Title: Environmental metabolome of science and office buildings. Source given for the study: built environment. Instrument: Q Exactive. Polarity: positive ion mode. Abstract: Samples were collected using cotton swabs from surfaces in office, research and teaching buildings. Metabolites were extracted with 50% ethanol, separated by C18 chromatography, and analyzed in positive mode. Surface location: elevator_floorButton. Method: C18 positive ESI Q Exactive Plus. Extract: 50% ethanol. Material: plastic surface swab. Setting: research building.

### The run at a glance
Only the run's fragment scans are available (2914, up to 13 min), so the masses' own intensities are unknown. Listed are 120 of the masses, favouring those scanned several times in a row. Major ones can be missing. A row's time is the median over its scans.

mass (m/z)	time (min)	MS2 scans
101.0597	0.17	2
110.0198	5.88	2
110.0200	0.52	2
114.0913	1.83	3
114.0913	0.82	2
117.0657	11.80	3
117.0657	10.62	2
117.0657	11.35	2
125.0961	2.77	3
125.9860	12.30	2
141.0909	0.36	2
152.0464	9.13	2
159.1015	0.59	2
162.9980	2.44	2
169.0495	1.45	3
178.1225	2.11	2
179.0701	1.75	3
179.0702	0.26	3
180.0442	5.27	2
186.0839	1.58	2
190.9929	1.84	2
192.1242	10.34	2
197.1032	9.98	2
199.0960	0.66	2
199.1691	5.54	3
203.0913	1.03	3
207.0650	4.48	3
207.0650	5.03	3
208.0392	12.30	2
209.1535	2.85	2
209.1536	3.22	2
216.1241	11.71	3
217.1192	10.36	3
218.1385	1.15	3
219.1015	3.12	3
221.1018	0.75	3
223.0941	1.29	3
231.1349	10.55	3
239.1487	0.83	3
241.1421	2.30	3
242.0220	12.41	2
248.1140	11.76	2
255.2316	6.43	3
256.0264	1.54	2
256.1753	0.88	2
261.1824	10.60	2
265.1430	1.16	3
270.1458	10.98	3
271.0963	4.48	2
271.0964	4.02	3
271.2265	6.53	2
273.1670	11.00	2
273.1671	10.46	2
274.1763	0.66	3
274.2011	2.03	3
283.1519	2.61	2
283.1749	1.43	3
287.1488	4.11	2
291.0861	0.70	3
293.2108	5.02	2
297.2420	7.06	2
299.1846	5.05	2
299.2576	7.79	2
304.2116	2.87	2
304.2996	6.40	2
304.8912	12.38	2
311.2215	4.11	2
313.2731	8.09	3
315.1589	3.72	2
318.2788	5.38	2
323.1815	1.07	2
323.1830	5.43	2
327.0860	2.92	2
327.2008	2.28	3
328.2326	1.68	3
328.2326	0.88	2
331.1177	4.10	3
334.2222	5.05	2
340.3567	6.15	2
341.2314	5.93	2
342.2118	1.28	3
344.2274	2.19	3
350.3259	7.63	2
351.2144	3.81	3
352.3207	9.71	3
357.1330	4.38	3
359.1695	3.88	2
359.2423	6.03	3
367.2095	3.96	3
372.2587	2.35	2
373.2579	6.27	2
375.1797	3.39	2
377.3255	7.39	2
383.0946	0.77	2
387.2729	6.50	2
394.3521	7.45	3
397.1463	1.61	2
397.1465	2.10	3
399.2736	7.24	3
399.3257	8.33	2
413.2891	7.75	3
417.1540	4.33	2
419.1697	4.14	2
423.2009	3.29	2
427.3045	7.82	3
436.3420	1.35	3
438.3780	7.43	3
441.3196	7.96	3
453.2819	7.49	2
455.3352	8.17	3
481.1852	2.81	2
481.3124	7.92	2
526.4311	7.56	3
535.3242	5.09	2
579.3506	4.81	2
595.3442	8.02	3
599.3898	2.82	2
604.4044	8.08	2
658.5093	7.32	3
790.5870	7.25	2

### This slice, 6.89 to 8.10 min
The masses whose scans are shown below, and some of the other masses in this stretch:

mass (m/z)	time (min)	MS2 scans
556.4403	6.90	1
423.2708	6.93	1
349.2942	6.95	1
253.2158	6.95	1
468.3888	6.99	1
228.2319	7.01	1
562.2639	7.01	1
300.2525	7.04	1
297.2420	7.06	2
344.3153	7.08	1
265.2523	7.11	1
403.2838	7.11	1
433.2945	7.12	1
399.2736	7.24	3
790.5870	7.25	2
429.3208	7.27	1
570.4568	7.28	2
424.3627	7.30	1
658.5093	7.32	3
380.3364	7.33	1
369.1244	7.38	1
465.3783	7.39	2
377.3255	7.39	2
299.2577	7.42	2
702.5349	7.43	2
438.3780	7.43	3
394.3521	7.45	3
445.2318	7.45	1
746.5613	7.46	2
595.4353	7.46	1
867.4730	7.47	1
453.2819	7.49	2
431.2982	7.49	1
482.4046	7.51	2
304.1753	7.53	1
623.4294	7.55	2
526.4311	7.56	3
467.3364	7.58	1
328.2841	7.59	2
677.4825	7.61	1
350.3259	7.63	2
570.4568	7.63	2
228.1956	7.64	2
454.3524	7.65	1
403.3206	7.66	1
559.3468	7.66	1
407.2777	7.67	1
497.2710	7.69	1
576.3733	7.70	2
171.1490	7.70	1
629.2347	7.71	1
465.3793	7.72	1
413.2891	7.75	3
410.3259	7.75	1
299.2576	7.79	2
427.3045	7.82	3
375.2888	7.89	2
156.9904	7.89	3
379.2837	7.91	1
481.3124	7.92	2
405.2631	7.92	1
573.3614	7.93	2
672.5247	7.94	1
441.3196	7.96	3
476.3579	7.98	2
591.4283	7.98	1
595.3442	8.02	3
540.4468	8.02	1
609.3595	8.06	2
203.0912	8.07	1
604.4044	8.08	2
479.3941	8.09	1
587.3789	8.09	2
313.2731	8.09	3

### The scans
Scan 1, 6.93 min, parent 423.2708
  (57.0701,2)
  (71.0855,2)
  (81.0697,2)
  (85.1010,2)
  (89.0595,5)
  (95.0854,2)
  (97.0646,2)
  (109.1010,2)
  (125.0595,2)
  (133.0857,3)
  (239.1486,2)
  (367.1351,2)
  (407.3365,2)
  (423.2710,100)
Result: Ion C22H40NaO6+, likely [M+Na]+ of C22H40O6; structure open. (p = 0.96).
Annotated peaks:
- 423.2710: precursor
- 239.1486: C10H23O6+
- 125.0595: C7H9O2+
- 109.1010: C8H13+
- 97.0646: C6H9O+
- 95.0854: C7H11+
- 85.1010: C6H13+
- 81.0697: C6H9+
- 71.0855: C5H11+
- 57.0701: C4H9+

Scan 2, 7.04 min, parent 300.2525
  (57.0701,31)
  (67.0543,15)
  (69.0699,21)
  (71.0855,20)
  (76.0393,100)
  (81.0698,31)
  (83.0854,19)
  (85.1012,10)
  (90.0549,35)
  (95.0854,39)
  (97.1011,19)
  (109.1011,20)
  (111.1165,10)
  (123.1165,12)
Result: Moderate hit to Gly-C15:0, CCCCCCCCCCCCCCC(=O)NCC(=O)O; C17H33NO3 as [M+H]+. The formula is firmer than the structure. Chain isomers are possible.
Annotated peaks:
- 123.1165: C9H15+
- 109.1011: C8H13+
- 97.1011: C7H13+
- 95.0854: C7H11+
- 85.1012: C6H13+
- 83.0854: C6H11+
- 81.0698: C6H9+
- 76.0393: C2H6NO2+
- 71.0855: C5H11+
- 69.0699: C5H9+
- 67.0543: C5H7+
- 57.0701: C4H9+

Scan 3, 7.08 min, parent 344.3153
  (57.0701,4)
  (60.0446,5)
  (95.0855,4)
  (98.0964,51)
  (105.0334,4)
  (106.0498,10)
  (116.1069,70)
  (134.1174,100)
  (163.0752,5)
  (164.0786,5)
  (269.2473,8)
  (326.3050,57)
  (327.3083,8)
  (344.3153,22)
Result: Ion C20H42NO3+, likely [M+H]+ of C20H41NO3; structure open. (p = 0.98). Class: Fatty Acyls.
Ranked candidates for C20H41NO3 [M+H]+:
- N,N-bis(2-hydroxypropyl)tetradecanamide, CCCCCCCCCCCCCC(=O)N(CC(C)O)CC(C)O: 0.48
- something else: 0.52
Annotated peaks:
- 344.3153: precursor
- 326.3050: C20H40NO2+ (H2O lost)
- 269.2473: C17H33O2+ (C3H9NO lost)
- 134.1174: C6H16NO2+
- 116.1069: C6H14NO+
- 106.0498: C3H8NO3+
- 98.0964: C6H12N+
- 95.0855: C7H11+
- 60.0446: C2H6NO+

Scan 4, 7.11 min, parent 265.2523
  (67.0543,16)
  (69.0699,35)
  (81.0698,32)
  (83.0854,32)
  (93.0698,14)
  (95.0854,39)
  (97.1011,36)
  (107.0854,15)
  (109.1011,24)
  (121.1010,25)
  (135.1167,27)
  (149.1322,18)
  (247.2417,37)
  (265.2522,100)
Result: C18H34O2, seen as [M+H-H2O]+: FA 18:1. Double-bond position and branching are not determined.
Annotated peaks:
- 265.2522: precursor
- 247.2417: C18H31+ (H2O lost)
- 149.1322: C11H17+
- 135.1167: C10H15+
- 121.1010: C9H13+
- 109.1011: C8H13+
- 107.0854: C8H11+
- 97.1011: C7H13+
- 95.0854: C7H11+
- 93.0698: C7H9+
- 83.0854: C6H11+
- 81.0698: C6H9+
- 69.0699: C5H9+
- 67.0543: C5H7+

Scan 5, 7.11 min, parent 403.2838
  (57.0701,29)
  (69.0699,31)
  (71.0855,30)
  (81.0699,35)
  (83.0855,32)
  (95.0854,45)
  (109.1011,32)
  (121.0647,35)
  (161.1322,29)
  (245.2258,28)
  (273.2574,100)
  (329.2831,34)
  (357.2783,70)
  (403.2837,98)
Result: Composition C25H39O4+; not identified further. (p = 0.99).
Annotated peaks:
- 403.2837: precursor
- 357.2783: C24H37O2+ (CH2O2 lost)
- 329.2831: C23H37O+ (C2H2O3 lost)
- 273.2574: C20H33+
- 245.2258: C18H29+
- 161.1322: C12H17+
- 121.0647: C8H9O+
- 109.1011: C8H13+
- 95.0854: C7H11+
- 83.0855: C6H11+
- 81.0699: C6H9+
- 71.0855: C5H11+
- 69.0699: C5H9+
- 57.0701: C4H9+

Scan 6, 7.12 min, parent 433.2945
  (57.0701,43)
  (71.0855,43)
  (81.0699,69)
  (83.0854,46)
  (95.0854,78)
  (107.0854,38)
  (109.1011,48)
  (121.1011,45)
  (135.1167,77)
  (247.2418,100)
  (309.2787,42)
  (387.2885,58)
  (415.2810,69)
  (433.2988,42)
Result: Composition C26H41O5+; not identified further. (p = 0.96).
Annotated peaks:
- 433.2988: precursor
- 387.2885: C25H39O3+ (CH2O2 lost)
- 309.2787: C20H37O2+
- 247.2418: C18H31+
- 135.1167: C10H15+
- 121.1011: C9H13+
- 109.1011: C8H13+
- 107.0854: C8H11+
- 95.0854: C7H11+
- 83.0854: C6H11+
- 81.0699: C6H9+
- 71.0855: C5H11+
- 57.0701: C4H9+

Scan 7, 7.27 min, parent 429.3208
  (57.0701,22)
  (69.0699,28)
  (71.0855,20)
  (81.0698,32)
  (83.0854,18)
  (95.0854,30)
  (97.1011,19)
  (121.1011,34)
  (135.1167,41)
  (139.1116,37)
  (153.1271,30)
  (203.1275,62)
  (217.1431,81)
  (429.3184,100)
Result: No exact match. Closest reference: 3-hydroxystearic acid, CCCCCCCCCCCCCCCC(O)CC(=O)O ([M+H-H2O]+ 283.2632), shifted by +146.0579 (+C6H10O4). Ion formula C24H45O6+. The formula is firmer than the structure.
Annotated peaks:
- 429.3184: precursor
- 217.1431: C11H21O4+
- 203.1275: C10H19O4+
- 153.1271: C10H17O+
- 139.1116: C9H15O+
- 135.1167: C10H15+
- 121.1011: C9H13+
- 97.1011: C7H13+
- 95.0854: C7H11+
- 83.0854: C6H11+
- 81.0698: C6H9+
- 71.0855: C5H11+
- 69.0699: C5H9+
- 57.0701: C4H9+

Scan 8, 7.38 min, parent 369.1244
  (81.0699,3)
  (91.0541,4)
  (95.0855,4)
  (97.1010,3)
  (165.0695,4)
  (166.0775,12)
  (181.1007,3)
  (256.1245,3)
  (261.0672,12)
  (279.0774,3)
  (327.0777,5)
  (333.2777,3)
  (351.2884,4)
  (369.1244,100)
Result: Ion C21H22O4P+, likely [M+H]+ of C21H21O4P; structure open. (p = 0.92). Class: Organic phosphoric acids and derivatives.
Annotated peaks:
- 369.1244: precursor
- 327.0777: C18H16O4P+ (C3H6 lost)
- 279.0774: C14H16O4P+ (C7H6 lost)
- 261.0672: C14H14O3P+
- 256.1245: C20H16+•
- 181.1007: C14H13+
- 166.0775: C13H10+•
- 165.0695: C13H9+
- 97.1010: C7H13+
- 95.0855: C7H11+
- 91.0541: C7H7+
- 81.0699: C6H9+

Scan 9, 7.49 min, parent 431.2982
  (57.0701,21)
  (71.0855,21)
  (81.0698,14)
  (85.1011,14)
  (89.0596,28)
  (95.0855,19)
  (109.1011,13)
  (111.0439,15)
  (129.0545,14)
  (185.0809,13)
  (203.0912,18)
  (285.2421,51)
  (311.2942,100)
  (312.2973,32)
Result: Best ion formula, uncertain: C26H40NO4+. The selected precursor is its M+1 isotope peak. (p = 0.70)

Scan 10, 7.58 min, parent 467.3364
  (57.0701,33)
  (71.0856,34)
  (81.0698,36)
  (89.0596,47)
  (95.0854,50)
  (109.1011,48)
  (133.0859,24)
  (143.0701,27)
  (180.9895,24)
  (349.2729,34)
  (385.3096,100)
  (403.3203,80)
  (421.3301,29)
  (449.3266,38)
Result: Best ion formula, uncertain: C27H47O6+. (p = 0.89).
Annotated peaks:
- 449.3266: C27H45O5+ (H2O lost)
- 421.3301: C26H45O4+ (CH2O2 lost)
- 403.3203: C26H43O3+ (CH2O2 + H2O lost)
- 385.3096: C26H41O2+
- 349.2729: C22H37O3+
- 143.0701: C7H11O3+
- 109.1011: C8H13+
- 95.0854: C7H11+
- 81.0698: C6H9+
- 71.0856: C5H11+
- 57.0701: C4H9+

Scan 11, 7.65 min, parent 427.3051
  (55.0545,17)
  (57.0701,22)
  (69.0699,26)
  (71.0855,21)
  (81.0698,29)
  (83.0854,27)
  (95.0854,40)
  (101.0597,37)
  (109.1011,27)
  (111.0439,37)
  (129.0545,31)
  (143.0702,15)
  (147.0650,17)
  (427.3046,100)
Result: C24H43O6+ fits the precursor's mass; [M+H]+ of C24H42O6. Structure not assigned.
Annotated peaks:
- 427.3046: precursor
- 147.0650: C6H11O4+
- 143.0702: C7H11O3+
- 129.0545: C6H9O3+
- 111.0439: C6H7O2+
- 109.1011: C8H13+
- 101.0597: C5H9O2+
- 95.0854: C7H11+
- 83.0854: C6H11+
- 81.0698: C6H9+
- 71.0855: C5H11+
- 69.0699: C5H9+
- 57.0701: C4H9+
- 55.0545: C4H7+

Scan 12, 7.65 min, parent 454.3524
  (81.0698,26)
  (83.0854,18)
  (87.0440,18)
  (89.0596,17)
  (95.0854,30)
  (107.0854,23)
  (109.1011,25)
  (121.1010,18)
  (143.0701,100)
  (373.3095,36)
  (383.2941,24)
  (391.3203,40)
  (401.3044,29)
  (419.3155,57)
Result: Composition C26H48NO5+; not identified further. (p = 0.96).
Annotated peaks:
- 419.3155: C26H43O4+ (H2O + NH3 lost)
- 401.3044: C26H41O3+ (2 H2O + NH3 lost)
- 391.3203: C25H43O3+ (CH5NO2 lost)
- 383.2941: C26H39O2+
- 373.3095: C25H41O2+
- 143.0701: C7H11O3+
- 121.1010: C9H13+
- 109.1011: C8H13+
- 107.0854: C8H11+
- 95.0854: C7H11+
- 87.0440: C4H7O2+
- 83.0854: C6H11+
- 81.0698: C6H9+

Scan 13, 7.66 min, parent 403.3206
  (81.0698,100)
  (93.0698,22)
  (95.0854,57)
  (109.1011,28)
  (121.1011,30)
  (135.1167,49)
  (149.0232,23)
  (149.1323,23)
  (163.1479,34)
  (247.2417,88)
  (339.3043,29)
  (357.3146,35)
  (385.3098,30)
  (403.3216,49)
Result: Composition C26H43O3+; not identified further. (p = 1.00).
Annotated peaks:
- 403.3216: precursor
- 385.3098: C26H41O2+ (H2O lost)
- 357.3146: C25H41O+ (CH2O2 lost)
- 339.3043: C25H39+ (CH2O2 + H2O lost)
- 247.2417: C18H31+
- 163.1479: C12H19+
- 149.1323: C11H17+
- 149.0232: C8H5O3+
- 135.1167: C10H15+
- 121.1011: C9H13+
- 109.1011: C8H13+
- 95.0854: C7H11+
- 93.0698: C7H9+
- 81.0698: C6H9+

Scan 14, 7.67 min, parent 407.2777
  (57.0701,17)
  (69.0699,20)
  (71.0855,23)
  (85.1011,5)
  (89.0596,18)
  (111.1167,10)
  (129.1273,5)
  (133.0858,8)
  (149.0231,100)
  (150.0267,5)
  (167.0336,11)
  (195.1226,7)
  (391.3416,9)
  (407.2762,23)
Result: Ion C24H39O5+, likely [M+H]+ of C24H38O5; structure open. (p = 0.93). Class: Benzene and substituted derivatives.
Annotated peaks:
- 407.2762: precursor
- 195.1226: C8H19O5+
- 167.0336: C8H7O4+
- 149.0231: C8H5O3+
- 129.1273: C8H17O+
- 111.1167: C8H15+
- 85.1011: C6H13+
- 71.0855: C5H11+
- 69.0699: C5H9+
- 57.0701: C4H9+

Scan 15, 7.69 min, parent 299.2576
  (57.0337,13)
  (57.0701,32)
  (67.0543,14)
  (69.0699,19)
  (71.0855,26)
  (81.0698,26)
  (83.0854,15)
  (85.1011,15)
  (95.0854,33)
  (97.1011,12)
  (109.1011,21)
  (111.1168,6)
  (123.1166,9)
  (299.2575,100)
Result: Composition C18H35O3+; not identified further. (p = 1.00). Class: Glycerolipids.
Annotated peaks:
- 299.2575: precursor
- 123.1166: C9H15+
- 111.1168: C8H15+
- 109.1011: C8H13+
- 97.1011: C7H13+
- 95.0854: C7H11+
- 85.1011: C6H13+
- 83.0854: C6H11+
- 81.0698: C6H9+
- 71.0855: C5H11+
- 69.0699: C5H9+
- 67.0543: C5H7+
- 57.0701: C4H9+
- 57.0337: C3H5O+

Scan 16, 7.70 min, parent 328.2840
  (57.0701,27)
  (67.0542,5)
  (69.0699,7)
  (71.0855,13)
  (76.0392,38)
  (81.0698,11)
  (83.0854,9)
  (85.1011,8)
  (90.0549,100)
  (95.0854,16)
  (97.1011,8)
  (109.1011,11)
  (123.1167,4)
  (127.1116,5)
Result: Ion C19H38NO3+, likely [M+H]+ of C19H37NO3; structure open. (p = 0.98). Class: Carboxylic acids and derivatives.
Annotated peaks:
- 127.1116: C8H15O+
- 123.1167: C9H15+
- 109.1011: C8H13+
- 97.1011: C7H13+
- 95.0854: C7H11+
- 90.0549: C3H8NO2+
- 85.1011: C6H13+
- 83.0854: C6H11+
- 81.0698: C6H9+
- 76.0392: C2H6NO2+
- 71.0855: C5H11+
- 69.0699: C5H9+
- 67.0542: C5H7+
- 57.0701: C4H9+

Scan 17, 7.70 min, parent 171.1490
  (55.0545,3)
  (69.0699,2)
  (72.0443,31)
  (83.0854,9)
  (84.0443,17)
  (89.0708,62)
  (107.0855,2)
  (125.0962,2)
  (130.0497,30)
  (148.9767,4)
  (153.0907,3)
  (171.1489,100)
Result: Ion C9H19N2O+, likely [M+H]+ of C9H18N2O; structure open. (p = 0.92).
Ranked candidates for C9H18N2O [M+H]+:
- 3-Cyclohexyl-1,1-dimethylurea, CN(C)C(=O)NC1CCCCC1: 0.14
- something else: 0.86
Annotated peaks:
- 171.1489: precursor
- 89.0708: C3H9N2O+ (C6H10 lost)
- 84.0443: C4H6NO+ (C5H13N lost)
- 83.0854: C6H11+ (C3H8N2O lost)
- 72.0443: C3H6NO+ (C6H13N lost)
- 55.0545: C4H7+

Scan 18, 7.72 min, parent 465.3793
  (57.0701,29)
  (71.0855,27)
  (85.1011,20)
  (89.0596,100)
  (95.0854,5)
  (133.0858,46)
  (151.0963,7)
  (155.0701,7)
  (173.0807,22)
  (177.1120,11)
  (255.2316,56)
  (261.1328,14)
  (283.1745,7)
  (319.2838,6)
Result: Ion C25H53O7+, likely [M+H]+ of C25H52O7; structure open. (p = 0.93). Class: Organooxygen compounds.
Annotated peaks:
- 319.2838: C18H39O4+
- 283.1745: C12H27O7+
- 255.2316: C16H31O2+
- 173.0807: C8H13O4+
- 155.0701: C8H11O3+
- 151.0963: C6H15O4+
- 95.0854: C7H11+
- 85.1011: C6H13+
- 71.0855: C5H11+
- 57.0701: C4H9+

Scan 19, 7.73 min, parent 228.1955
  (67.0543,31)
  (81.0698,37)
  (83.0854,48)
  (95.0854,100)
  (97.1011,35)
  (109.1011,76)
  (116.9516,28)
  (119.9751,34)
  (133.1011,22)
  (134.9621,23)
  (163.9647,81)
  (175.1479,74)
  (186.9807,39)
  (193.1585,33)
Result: Composition C13H26NO2+; not identified further. (p = 0.99).
Annotated peaks:
- 193.1585: C13H21O+ (H2O + NH3 lost)
- 175.1479: C13H19+ (2 H2O + NH3 lost)
- 133.1011: C10H13+
- 109.1011: C8H13+
- 97.1011: C7H13+
- 95.0854: C7H11+
- 83.0854: C6H11+
- 81.0698: C6H9+
- 67.0543: C5H7+

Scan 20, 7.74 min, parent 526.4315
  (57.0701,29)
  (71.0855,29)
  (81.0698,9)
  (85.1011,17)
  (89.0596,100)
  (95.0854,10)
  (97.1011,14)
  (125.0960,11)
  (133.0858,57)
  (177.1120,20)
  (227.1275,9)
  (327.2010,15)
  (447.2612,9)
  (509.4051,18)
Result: Ion C27H60NO8+, likely [M+NH4]+ of C27H56O8; structure open. (p = 0.95). Class: Organooxygen compounds.
Annotated peaks:
- 509.4051: C27H57O8+ (NH3 lost)
- 327.2010: C14H31O8+
- 227.1275: C12H19O4+
- 125.0960: C8H13O+
- 97.1011: C7H13+
- 95.0854: C7H11+
- 85.1011: C6H13+
- 81.0698: C6H9+
- 71.0855: C5H11+
- 57.0701: C4H9+

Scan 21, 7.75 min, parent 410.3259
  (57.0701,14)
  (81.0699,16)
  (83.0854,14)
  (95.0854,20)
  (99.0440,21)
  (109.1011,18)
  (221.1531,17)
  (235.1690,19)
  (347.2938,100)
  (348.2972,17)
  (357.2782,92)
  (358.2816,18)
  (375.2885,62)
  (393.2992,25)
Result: Ion C24H44NO4+, likely [M+NH4]+ of C24H40O4; structure open. (p = 0.99).
Annotated peaks:
- 393.2992: C24H41O4+ (NH3 lost)
- 375.2885: C24H39O3+ (H2O + NH3 lost)
- 357.2782: C24H37O2+ (2 H2O + NH3 lost)
- 347.2938: C23H39O2+ (CH5NO2 lost)
- 235.1690: C15H23O2+
- 221.1531: C14H21O2+
- 109.1011: C8H13+
- 99.0440: C5H7O2+
- 95.0854: C7H11+
- 83.0854: C6H11+
- 81.0699: C6H9+
- 57.0701: C4H9+

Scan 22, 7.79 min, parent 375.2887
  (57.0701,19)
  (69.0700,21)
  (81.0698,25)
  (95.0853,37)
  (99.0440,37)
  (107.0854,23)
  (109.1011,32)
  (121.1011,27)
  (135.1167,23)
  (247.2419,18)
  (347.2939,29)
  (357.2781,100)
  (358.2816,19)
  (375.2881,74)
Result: Composition C24H39O3+; not identified further. (p = 0.99).
Annotated peaks:
- 375.2881: precursor
- 357.2781: C24H37O2+ (H2O lost)
- 347.2939: C23H39O2+ (CO lost)
- 247.2419: C18H31+
- 135.1167: C10H15+
- 121.1011: C9H13+
- 109.1011: C8H13+
- 107.0854: C8H11+
- 99.0440: C5H7O2+
- 95.0853: C7H11+
- 81.0698: C6H9+
- 69.0700: C5H9+
- 57.0701: C4H9+

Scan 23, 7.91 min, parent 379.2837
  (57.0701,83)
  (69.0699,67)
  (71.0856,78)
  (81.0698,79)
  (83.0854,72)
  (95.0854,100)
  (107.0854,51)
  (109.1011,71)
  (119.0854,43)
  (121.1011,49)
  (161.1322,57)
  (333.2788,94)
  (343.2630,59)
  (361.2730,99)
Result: Composition C23H39O4+; not identified further. (p = 1.00).
Annotated peaks:
- 361.2730: C23H37O3+ (H2O lost)
- 343.2630: C23H35O2+ (2 H2O lost)
- 333.2788: C22H37O2+ (CH2O2 lost)
- 161.1322: C12H17+
- 121.1011: C9H13+
- 119.0854: C9H11+
- 109.1011: C8H13+
- 107.0854: C8H11+
- 95.0854: C7H11+
- 83.0854: C6H11+
- 81.0698: C6H9+
- 71.0856: C5H11+
- 69.0699: C5H9+
- 57.0701: C4H9+

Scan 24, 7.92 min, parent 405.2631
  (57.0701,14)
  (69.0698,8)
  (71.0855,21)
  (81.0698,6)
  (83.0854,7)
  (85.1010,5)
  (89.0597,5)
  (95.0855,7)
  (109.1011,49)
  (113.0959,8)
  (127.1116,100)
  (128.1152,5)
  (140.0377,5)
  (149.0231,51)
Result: Ion C24H37O5+, likely [M+H]+ of C24H36O5; structure open. (p = 0.96). Class: Benzene and substituted derivatives.
Annotated peaks:
- 149.0231: C8H5O3+
- 127.1116: C8H15O+
- 113.0959: C7H13O+
- 109.1011: C8H13+
- 95.0855: C7H11+
- 85.1010: C6H13+
- 83.0854: C6H11+
- 81.0698: C6H9+
- 71.0855: C5H11+
- 69.0698: C5H9+
- 57.0701: C4H9+

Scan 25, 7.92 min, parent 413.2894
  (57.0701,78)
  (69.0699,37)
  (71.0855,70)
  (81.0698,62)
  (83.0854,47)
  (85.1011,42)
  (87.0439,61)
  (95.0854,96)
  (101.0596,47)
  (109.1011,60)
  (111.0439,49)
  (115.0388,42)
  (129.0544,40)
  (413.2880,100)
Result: Best ion formula, uncertain: C23H41O6+. (p = 0.70).
Annotated peaks:
- 413.2880: precursor
- 129.0544: C6H9O3+
- 115.0388: C5H7O3+
- 111.0439: C6H7O2+
- 109.1011: C8H13+
- 101.0596: C5H9O2+
- 95.0854: C7H11+
- 87.0439: C4H7O2+
- 85.1011: C6H13+
- 83.0854: C6H11+
- 81.0698: C6H9+
- 71.0855: C5H11+
- 69.0699: C5H9+
- 57.0701: C4H9+

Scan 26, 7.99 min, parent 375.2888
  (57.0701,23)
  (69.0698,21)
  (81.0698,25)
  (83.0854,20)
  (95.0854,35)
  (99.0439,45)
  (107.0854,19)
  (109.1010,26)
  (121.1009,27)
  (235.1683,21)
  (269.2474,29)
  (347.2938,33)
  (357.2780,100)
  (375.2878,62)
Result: Composition C24H39O3+; not identified further. (p = 1.00).
Annotated peaks:
- 375.2878: precursor
- 357.2780: C24H37O2+ (H2O lost)
- 347.2938: C23H39O2+ (CO lost)
- 269.2474: C17H33O2+
- 235.1683: C15H23O2+
- 121.1009: C9H13+
- 109.1010: C8H13+
- 107.0854: C8H11+
- 99.0439: C5H7O2+
- 95.0854: C7H11+
- 83.0854: C6H11+
- 81.0698: C6H9+
- 69.0698: C5H9+
- 57.0701: C4H9+

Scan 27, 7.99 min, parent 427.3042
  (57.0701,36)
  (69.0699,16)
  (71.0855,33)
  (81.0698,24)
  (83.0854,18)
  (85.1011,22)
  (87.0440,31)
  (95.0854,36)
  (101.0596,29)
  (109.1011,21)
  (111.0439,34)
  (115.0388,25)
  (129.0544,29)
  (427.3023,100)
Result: Candidate ion formulas, none certain: C24H43O6+, score 0.82. Top candidate: [M+H]+ of C24H42O6. Assuming C24H43O6+: assigned ions: 129.0544 C6H9O3+, 115.0388 C5H7O3+, 111.0439 C6H7O2+, 109.1011 C8H13+, 101.0596 C5H9O2+, 95.0854 C7H11+, 87.0440 C4H7O2+, 85.1011 C6H13+, 83.0854 C6H11+, 81.0698 C6H9+, 71.0855 C5H11+, 69.0699 C5H9+, 57.0701 C4H9+. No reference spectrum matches.

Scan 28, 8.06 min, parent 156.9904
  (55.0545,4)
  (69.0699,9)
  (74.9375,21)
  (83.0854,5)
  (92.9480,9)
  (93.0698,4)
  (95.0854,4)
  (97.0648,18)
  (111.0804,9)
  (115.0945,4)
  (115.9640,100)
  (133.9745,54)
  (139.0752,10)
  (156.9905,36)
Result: Reads as inorganic or metal-containing ion. This scan alone may not settle the call. (p = 0.78)

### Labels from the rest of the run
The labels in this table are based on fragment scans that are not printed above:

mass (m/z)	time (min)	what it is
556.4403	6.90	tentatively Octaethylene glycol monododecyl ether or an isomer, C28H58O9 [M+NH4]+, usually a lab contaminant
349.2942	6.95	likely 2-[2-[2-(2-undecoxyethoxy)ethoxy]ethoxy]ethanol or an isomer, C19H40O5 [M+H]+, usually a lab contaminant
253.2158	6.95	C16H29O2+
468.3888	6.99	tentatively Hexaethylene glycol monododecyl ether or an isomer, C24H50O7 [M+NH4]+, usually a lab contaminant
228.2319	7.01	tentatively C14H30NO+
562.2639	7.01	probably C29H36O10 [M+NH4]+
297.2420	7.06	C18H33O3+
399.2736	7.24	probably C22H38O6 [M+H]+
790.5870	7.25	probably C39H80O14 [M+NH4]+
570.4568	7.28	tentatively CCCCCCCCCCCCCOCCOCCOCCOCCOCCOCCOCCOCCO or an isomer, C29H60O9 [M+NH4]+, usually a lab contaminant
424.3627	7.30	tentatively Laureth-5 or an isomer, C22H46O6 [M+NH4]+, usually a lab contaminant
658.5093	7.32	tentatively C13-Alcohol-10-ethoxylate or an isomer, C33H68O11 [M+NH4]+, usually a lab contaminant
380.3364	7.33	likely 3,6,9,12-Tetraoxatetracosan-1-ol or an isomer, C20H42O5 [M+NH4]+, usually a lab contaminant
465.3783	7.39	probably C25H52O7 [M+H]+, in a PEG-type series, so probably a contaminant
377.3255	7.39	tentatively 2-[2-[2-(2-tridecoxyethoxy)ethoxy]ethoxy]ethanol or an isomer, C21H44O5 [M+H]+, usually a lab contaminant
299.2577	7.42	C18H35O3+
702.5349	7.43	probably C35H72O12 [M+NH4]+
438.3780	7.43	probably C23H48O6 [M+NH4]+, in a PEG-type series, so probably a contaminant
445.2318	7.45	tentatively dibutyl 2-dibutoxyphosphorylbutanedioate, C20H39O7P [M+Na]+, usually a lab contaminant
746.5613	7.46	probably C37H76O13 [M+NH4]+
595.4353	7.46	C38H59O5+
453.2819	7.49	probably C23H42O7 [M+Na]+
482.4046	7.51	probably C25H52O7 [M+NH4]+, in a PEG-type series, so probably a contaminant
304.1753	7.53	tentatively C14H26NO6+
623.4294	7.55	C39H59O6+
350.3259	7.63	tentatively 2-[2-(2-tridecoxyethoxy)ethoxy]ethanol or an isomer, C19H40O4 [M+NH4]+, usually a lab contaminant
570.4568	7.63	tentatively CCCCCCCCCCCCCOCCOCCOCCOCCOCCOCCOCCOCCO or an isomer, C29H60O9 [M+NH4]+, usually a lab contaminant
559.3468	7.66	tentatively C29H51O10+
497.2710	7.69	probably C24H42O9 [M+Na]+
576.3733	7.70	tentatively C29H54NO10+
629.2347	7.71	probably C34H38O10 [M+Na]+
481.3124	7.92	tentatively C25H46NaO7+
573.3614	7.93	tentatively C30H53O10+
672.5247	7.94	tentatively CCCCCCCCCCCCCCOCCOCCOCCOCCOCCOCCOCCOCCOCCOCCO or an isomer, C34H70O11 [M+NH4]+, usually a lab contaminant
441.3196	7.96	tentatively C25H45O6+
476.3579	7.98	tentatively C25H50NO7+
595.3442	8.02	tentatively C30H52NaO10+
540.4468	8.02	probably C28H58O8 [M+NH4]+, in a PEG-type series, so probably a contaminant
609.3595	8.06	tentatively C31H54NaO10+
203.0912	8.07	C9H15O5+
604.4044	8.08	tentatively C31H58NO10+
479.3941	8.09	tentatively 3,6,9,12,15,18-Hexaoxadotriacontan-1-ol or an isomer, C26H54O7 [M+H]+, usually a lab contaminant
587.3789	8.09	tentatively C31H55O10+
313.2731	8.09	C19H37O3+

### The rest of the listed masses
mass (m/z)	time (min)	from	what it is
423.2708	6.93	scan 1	probably C22H40O6 [M+Na]+
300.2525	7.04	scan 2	tentatively Gly-C15:0 or an isomer, C17H33NO3 [M+H]+
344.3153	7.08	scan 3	probably C20H41NO3 [M+H]+
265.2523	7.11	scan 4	putatively FA 18:1, C18H34O2 [M+H-H2O]+
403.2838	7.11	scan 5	C25H39O4+
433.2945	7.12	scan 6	C26H41O5+
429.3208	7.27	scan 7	C24H45O6+
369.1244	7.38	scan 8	probably C21H21O4P [M+H]+
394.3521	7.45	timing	probably [M+NH4]+ of the molecule that gives 377.3255 (C21H44O5), usually a lab contaminant
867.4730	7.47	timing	probably [2M+Na]+ of the molecule that gives 445.2318 (tentatively dibutyl 2-dibutoxyphosphorylbutanedioate), usually a lab contaminant
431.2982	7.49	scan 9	perhaps an isotope peak of C26H40NO4+
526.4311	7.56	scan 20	probably C27H56O8 [M+NH4]+, in a PEG-type series, so probably a contaminant
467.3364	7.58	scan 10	tentatively C27H47O6+
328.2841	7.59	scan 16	probably C19H37NO3 [M+H]+
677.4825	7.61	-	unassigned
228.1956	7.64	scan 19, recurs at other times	C13H26NO2+ (perhaps background, or a peak's tail)
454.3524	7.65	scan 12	C26H48NO5+
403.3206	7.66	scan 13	C26H43O3+
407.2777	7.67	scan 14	probably C24H38O5 [M+H]+
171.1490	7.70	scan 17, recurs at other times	probably C9H18N2O [M+H]+ (perhaps background, or a peak's tail)
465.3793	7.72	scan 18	probably C25H52O7 [M+H]+, in a PEG-type series, so probably a contaminant
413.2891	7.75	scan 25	tentatively C23H41O6+
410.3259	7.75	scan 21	probably C24H40O4 [M+NH4]+
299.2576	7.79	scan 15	C18H35O3+
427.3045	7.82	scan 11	probably C24H42O6 [M+H]+
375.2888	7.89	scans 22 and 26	C24H39O3+
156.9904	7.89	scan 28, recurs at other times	probably an inorganic or metal-containing ion (perhaps background, or a peak's tail)
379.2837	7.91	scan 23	C23H39O4+
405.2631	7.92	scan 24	probably C24H36O5 [M+H]+
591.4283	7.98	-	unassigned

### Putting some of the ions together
- At 7.39 min, 2 masses probably come from one molecule, tentatively 2-[2-[2-(2-tridecoxyethoxy)ethoxy]ethoxy]ethanol or an isomer (C21H44O5), usually a lab contaminant: 377.3255 [M+H]+ and 394.3521 [M+NH4]+.
- At 7.45 min, 2 masses probably come from one molecule, tentatively dibutyl 2-dibutoxyphosphorylbutanedioate (C20H39O7P), usually a lab contaminant: 445.2318 [M+Na]+ and 867.4730 [2M+Na]+.